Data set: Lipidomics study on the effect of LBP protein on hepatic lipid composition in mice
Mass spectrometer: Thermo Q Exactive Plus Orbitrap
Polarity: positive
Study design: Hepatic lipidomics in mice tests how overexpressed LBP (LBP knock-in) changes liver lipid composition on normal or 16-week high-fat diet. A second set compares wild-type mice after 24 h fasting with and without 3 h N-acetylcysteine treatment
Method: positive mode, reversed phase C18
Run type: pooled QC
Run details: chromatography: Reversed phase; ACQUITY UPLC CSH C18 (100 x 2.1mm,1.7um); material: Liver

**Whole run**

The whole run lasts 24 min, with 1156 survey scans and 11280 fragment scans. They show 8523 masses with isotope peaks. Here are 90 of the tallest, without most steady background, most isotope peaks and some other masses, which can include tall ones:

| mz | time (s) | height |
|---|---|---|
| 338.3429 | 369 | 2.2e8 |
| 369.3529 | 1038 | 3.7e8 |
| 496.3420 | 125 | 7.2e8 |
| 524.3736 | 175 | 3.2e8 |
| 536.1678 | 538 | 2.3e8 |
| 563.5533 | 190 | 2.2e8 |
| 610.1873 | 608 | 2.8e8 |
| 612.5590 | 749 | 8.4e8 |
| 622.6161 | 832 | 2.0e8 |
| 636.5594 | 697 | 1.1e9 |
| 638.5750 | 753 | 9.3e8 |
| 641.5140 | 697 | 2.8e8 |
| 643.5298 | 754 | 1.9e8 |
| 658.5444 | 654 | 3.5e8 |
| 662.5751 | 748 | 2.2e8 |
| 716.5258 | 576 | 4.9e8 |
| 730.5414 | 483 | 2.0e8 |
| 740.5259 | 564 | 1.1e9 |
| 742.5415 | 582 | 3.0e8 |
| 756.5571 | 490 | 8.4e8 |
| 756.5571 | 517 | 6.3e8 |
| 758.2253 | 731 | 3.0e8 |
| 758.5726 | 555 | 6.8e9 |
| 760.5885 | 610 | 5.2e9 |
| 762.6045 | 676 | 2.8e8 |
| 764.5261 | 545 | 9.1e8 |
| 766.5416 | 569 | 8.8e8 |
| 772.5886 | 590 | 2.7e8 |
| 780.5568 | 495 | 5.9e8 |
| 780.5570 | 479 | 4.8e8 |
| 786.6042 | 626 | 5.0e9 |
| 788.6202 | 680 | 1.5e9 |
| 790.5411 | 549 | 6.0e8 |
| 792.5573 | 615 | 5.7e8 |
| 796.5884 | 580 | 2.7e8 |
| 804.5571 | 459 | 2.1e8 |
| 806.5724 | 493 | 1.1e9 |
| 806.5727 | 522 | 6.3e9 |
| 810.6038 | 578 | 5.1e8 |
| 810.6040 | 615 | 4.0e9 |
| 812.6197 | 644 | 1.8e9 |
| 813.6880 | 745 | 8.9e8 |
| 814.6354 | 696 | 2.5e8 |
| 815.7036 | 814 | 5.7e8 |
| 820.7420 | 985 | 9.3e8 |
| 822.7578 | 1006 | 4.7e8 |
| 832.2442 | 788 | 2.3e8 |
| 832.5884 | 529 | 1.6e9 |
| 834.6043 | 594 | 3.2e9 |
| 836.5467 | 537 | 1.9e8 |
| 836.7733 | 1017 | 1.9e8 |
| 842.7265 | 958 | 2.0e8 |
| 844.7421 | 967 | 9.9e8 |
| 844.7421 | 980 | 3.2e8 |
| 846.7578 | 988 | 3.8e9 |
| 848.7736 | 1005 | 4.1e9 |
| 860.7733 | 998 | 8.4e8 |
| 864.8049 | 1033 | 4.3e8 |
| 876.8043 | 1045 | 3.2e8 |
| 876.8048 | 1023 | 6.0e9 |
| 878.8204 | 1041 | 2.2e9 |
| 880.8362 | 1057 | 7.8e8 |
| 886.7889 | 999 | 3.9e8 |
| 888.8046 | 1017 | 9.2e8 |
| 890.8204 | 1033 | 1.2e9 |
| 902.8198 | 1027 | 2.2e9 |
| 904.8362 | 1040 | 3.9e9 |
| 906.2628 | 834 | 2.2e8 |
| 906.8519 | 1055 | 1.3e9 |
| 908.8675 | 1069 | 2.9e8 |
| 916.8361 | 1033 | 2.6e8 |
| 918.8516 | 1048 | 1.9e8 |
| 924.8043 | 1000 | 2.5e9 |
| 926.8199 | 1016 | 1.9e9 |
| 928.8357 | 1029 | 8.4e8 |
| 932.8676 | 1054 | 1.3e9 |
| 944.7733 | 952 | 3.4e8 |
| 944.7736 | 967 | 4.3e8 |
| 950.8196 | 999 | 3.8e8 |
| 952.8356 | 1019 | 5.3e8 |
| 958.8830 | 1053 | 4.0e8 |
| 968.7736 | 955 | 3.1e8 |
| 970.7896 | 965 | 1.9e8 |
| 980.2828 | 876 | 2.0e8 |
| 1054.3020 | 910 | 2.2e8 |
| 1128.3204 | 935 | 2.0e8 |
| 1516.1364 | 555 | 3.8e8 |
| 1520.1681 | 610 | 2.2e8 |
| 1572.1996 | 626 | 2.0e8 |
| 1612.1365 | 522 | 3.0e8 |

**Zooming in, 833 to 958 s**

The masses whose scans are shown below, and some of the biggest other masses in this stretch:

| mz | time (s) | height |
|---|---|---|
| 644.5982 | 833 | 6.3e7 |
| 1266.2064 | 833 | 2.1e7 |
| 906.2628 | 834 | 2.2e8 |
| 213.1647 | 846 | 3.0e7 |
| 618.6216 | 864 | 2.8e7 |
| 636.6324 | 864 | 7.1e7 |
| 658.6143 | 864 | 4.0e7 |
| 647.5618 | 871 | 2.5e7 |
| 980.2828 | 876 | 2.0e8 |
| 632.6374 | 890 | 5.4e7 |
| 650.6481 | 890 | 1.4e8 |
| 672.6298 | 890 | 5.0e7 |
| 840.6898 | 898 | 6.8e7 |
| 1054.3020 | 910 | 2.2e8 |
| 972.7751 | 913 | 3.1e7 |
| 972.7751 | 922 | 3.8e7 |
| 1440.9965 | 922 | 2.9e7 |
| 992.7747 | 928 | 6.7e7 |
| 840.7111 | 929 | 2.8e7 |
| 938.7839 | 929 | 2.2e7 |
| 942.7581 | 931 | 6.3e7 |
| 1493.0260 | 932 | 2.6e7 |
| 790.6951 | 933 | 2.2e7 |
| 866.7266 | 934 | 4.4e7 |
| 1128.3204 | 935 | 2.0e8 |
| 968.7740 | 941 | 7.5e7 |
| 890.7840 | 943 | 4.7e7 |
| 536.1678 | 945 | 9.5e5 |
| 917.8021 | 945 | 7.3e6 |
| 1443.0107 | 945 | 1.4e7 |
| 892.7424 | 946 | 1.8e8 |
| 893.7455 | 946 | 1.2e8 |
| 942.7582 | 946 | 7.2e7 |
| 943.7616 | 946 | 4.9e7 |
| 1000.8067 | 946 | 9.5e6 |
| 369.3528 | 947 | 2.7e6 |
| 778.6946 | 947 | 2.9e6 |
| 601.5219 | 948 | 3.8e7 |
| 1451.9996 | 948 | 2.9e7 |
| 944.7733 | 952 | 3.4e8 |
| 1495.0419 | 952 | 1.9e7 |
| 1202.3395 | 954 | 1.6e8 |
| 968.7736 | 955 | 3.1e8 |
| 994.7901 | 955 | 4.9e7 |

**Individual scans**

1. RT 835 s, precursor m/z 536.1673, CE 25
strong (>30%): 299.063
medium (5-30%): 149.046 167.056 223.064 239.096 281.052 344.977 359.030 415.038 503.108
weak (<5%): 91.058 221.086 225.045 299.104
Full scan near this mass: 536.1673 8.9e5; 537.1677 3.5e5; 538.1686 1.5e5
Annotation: Likely siloxane background ion.

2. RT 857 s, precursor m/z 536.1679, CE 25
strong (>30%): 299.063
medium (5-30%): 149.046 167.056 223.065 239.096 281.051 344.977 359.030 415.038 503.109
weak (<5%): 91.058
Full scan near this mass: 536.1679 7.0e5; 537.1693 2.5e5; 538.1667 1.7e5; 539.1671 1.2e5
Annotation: Likely siloxane background ion.

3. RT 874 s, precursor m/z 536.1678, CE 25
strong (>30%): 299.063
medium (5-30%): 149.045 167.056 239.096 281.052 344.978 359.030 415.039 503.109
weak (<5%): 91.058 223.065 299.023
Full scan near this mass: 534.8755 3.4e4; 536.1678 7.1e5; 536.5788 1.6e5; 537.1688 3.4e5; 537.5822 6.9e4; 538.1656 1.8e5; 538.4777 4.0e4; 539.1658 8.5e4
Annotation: Likely siloxane background ion.

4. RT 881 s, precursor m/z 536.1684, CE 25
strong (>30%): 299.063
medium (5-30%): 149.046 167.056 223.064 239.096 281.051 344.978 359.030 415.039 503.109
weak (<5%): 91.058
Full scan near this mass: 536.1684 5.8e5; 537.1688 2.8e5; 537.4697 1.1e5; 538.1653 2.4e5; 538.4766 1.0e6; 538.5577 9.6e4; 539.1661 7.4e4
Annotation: Likely siloxane background ion.

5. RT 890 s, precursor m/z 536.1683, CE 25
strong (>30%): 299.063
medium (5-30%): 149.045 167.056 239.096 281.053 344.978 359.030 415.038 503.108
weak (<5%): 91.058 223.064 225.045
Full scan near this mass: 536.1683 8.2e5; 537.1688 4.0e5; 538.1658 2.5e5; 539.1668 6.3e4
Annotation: Likely siloxane background ion.

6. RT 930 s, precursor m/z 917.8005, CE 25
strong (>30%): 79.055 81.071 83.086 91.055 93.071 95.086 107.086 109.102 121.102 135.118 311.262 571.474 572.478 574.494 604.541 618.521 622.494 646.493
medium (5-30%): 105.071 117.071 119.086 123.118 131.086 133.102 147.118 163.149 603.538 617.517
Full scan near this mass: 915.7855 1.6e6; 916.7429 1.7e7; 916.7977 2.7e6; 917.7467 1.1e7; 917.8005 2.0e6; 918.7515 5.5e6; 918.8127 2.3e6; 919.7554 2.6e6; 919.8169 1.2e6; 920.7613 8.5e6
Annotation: Tentative composition C57H106NO7+. The selected precursor is its M+1 isotope peak. The spectrum may be mixed.

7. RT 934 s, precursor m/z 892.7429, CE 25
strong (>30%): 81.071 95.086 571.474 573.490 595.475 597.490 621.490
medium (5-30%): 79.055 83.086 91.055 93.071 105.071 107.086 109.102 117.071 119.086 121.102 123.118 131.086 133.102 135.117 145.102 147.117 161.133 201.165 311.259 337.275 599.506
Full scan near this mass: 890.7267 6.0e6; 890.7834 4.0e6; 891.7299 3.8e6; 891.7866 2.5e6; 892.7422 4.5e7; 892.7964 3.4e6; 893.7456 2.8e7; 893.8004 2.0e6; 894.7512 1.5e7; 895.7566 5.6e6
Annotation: triacylglycerol; TG 54:8; C57H94O6; [M+NH4]+. Only the total of carbons and double bonds is known.

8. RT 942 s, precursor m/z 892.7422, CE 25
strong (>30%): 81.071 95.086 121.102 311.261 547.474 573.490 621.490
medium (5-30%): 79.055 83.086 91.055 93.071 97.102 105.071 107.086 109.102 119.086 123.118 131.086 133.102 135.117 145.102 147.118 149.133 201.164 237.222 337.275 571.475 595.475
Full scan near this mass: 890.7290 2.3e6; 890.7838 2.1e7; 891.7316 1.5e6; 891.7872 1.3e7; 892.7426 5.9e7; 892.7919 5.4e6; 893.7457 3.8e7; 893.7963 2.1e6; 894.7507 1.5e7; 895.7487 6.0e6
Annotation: Composition C55H99NNaO6+; not identified further. This ion alone may not settle the call.

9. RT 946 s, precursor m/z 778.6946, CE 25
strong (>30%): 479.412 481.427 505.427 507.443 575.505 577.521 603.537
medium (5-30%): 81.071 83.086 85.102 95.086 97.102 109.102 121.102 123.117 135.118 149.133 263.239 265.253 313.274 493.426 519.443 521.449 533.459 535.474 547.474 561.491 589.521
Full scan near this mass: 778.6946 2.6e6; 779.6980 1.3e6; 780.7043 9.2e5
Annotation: triacylglycerol; TG 45:2; C48H88O6; [M+NH4]+.

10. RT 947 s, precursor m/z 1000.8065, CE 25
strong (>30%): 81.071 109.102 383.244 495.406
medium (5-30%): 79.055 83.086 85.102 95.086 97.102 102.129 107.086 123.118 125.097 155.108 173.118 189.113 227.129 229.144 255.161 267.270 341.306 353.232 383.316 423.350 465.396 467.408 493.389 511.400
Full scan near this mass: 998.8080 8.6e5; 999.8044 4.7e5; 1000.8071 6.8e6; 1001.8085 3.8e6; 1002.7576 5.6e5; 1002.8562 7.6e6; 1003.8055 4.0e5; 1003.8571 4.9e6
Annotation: Low-mass fragments fit 109.102 C8H13+, 102.129 C6H16N+, 97.102 C7H13+, 95.086 C7H11+, 81.071 C6H9+.

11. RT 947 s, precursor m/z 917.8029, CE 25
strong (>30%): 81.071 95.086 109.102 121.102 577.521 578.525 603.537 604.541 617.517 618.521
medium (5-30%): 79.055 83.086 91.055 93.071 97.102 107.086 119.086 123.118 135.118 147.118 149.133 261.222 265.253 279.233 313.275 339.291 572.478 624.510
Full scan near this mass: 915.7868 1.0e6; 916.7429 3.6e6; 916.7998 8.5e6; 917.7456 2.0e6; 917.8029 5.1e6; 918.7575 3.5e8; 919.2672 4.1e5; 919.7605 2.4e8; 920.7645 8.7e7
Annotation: Tentative composition C57H106NO7+. The selected precursor is its M+1 isotope peak.

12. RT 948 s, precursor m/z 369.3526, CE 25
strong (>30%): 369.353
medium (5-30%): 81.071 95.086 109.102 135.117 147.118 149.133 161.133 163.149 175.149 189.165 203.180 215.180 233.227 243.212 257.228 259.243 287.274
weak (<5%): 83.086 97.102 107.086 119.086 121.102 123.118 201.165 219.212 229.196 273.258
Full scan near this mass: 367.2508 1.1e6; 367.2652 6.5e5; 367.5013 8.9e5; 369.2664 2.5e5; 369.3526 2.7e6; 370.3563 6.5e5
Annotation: Composition C27H45+; not identified further. Likely class: Steroids and steroid derivatives.

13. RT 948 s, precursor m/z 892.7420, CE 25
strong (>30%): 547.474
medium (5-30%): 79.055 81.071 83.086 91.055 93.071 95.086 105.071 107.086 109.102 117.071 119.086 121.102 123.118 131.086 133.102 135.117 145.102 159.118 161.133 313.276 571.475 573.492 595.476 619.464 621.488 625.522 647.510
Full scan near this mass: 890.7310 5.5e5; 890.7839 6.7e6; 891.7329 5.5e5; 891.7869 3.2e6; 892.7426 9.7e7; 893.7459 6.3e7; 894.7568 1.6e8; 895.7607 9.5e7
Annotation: triacylglycerol; TG 54:8; C57H94O6; [M+NH4]+.

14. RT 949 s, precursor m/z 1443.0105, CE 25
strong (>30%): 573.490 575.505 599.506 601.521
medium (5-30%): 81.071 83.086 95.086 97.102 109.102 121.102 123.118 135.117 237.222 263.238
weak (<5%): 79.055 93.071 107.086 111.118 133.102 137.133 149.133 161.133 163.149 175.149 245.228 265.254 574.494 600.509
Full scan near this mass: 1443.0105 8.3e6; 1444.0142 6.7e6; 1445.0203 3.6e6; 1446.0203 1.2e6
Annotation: Composition C79H146NO17P2+; not identified further. Much of the strong signal is not assigned to this ion.

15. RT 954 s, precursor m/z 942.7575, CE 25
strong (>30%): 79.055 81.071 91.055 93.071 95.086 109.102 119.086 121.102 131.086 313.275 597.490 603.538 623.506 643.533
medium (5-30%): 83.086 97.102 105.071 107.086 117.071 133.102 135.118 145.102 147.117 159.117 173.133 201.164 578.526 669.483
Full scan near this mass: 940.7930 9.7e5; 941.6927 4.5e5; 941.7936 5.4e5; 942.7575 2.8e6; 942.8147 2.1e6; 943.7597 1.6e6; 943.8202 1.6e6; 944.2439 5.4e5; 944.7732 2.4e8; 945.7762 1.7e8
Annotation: Composition C61H100NO6+; not identified further. Likely class: Glycerolipids.

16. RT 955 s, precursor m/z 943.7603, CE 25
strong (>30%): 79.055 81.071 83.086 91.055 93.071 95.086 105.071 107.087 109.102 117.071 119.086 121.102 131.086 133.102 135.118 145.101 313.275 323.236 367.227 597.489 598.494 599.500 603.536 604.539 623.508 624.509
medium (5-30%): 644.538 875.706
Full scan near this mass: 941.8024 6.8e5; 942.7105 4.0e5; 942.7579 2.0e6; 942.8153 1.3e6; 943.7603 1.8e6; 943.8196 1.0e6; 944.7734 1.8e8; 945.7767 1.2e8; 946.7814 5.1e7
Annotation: Composition C61H100NO6+; not identified further. Likely class: Glycerolipids. The selected precursor is its M+1 isotope peak.

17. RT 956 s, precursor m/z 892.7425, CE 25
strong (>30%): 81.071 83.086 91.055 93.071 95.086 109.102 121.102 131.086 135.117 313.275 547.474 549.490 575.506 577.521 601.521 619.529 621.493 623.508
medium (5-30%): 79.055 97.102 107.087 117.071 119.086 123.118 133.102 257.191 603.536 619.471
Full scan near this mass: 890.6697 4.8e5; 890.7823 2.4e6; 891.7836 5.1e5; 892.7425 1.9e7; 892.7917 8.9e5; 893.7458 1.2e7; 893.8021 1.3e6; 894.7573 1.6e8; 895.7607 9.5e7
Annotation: [M+NH4]+ of TG 54:8, C57H94O6 (rule-based lipid annotation).

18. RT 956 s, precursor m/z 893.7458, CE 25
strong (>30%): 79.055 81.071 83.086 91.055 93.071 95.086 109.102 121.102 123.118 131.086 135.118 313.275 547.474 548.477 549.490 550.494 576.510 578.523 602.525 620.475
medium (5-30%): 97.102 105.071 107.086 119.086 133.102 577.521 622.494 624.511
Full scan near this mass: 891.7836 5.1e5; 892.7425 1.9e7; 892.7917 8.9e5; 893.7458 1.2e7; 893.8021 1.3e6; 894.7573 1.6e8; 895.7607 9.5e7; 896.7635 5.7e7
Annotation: Tentative composition C57H98NO6+. The selected precursor is its M+1 isotope peak.

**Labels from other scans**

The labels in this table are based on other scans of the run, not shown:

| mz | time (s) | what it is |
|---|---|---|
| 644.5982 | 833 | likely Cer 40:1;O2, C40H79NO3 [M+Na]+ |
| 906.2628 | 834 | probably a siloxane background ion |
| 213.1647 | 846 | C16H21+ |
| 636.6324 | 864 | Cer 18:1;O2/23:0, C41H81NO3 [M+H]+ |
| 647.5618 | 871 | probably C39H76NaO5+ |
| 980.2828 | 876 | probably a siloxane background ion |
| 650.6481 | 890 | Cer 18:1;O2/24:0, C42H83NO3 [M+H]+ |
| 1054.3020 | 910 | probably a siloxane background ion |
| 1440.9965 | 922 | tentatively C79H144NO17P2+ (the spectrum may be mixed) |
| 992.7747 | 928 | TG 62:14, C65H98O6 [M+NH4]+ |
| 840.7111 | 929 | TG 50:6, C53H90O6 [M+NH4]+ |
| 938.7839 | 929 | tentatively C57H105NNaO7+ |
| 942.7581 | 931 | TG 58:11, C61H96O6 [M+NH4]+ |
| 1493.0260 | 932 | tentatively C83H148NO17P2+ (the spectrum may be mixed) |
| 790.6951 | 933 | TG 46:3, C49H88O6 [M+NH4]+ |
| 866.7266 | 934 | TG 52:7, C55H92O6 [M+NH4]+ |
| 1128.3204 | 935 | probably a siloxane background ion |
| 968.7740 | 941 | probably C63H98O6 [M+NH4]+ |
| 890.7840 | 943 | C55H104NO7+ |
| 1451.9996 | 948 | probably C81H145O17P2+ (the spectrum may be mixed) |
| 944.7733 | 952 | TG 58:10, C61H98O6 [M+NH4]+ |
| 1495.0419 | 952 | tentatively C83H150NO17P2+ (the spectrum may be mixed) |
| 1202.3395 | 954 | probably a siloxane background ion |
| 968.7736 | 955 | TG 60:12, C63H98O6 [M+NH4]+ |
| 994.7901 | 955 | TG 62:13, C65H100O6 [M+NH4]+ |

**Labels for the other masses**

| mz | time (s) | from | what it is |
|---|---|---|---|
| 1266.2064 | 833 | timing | probably [2M+Na]+ of the molecule that gives 644.5982 (likely Cer 40:1;O2) |
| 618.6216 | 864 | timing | probably [M+H-H2O]+ of the molecule that gives 636.6324 (Cer 18:1;O2/23:0) |
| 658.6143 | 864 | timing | probably [M+Na]+ of the molecule that gives 636.6324 (Cer 18:1;O2/23:0) |
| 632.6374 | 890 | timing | probably [M+H-H2O]+ of the molecule that gives 650.6481 (Cer 18:1;O2/24:0) |
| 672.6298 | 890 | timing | probably [M+Na]+ of the molecule that gives 650.6481 (Cer 18:1;O2/24:0) |
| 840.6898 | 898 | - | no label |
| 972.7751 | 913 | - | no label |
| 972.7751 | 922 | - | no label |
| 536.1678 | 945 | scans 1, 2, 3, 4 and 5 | probably a siloxane background ion |
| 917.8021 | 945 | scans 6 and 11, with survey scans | probably an isotope peak of 916.7994 |
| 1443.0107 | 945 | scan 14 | probably C79H146NO17P2+ (the spectrum may be mixed) |
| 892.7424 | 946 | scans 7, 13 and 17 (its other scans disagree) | TG 54:8, C57H94O6 [M+NH4]+ |
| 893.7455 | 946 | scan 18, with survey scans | probably an isotope peak of 892.7424 |
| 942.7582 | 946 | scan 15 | C61H100NO6+ |
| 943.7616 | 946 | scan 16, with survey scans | probably an isotope peak of 942.7582 |
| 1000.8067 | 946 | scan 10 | no label |
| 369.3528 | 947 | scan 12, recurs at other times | C27H45+ (perhaps background, or a peak's tail) |
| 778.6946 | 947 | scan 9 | TG 45:2, C48H88O6 [M+NH4]+ |
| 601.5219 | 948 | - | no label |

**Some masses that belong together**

- At 833 s, 2 masses probably come from one molecule, likely Cer 40:1;O2 (C40H79NO3): 644.5982 [M+Na]+ and 1266.2064 [2M+Na]+.
- At 864 s, 3 masses probably come from one molecule, Cer 18:1;O2/23:0 (C41H81NO3): 636.6324 [M+H]+, 658.6143 [M+Na]+ and 618.6216 [M+H-H2O]+.
- At 890 s, 3 masses probably come from one molecule, Cer 18:1;O2/24:0 (C42H83NO3): 650.6481 [M+H]+, 672.6298 [M+Na]+ and 632.6374 [M+H-H2O]+.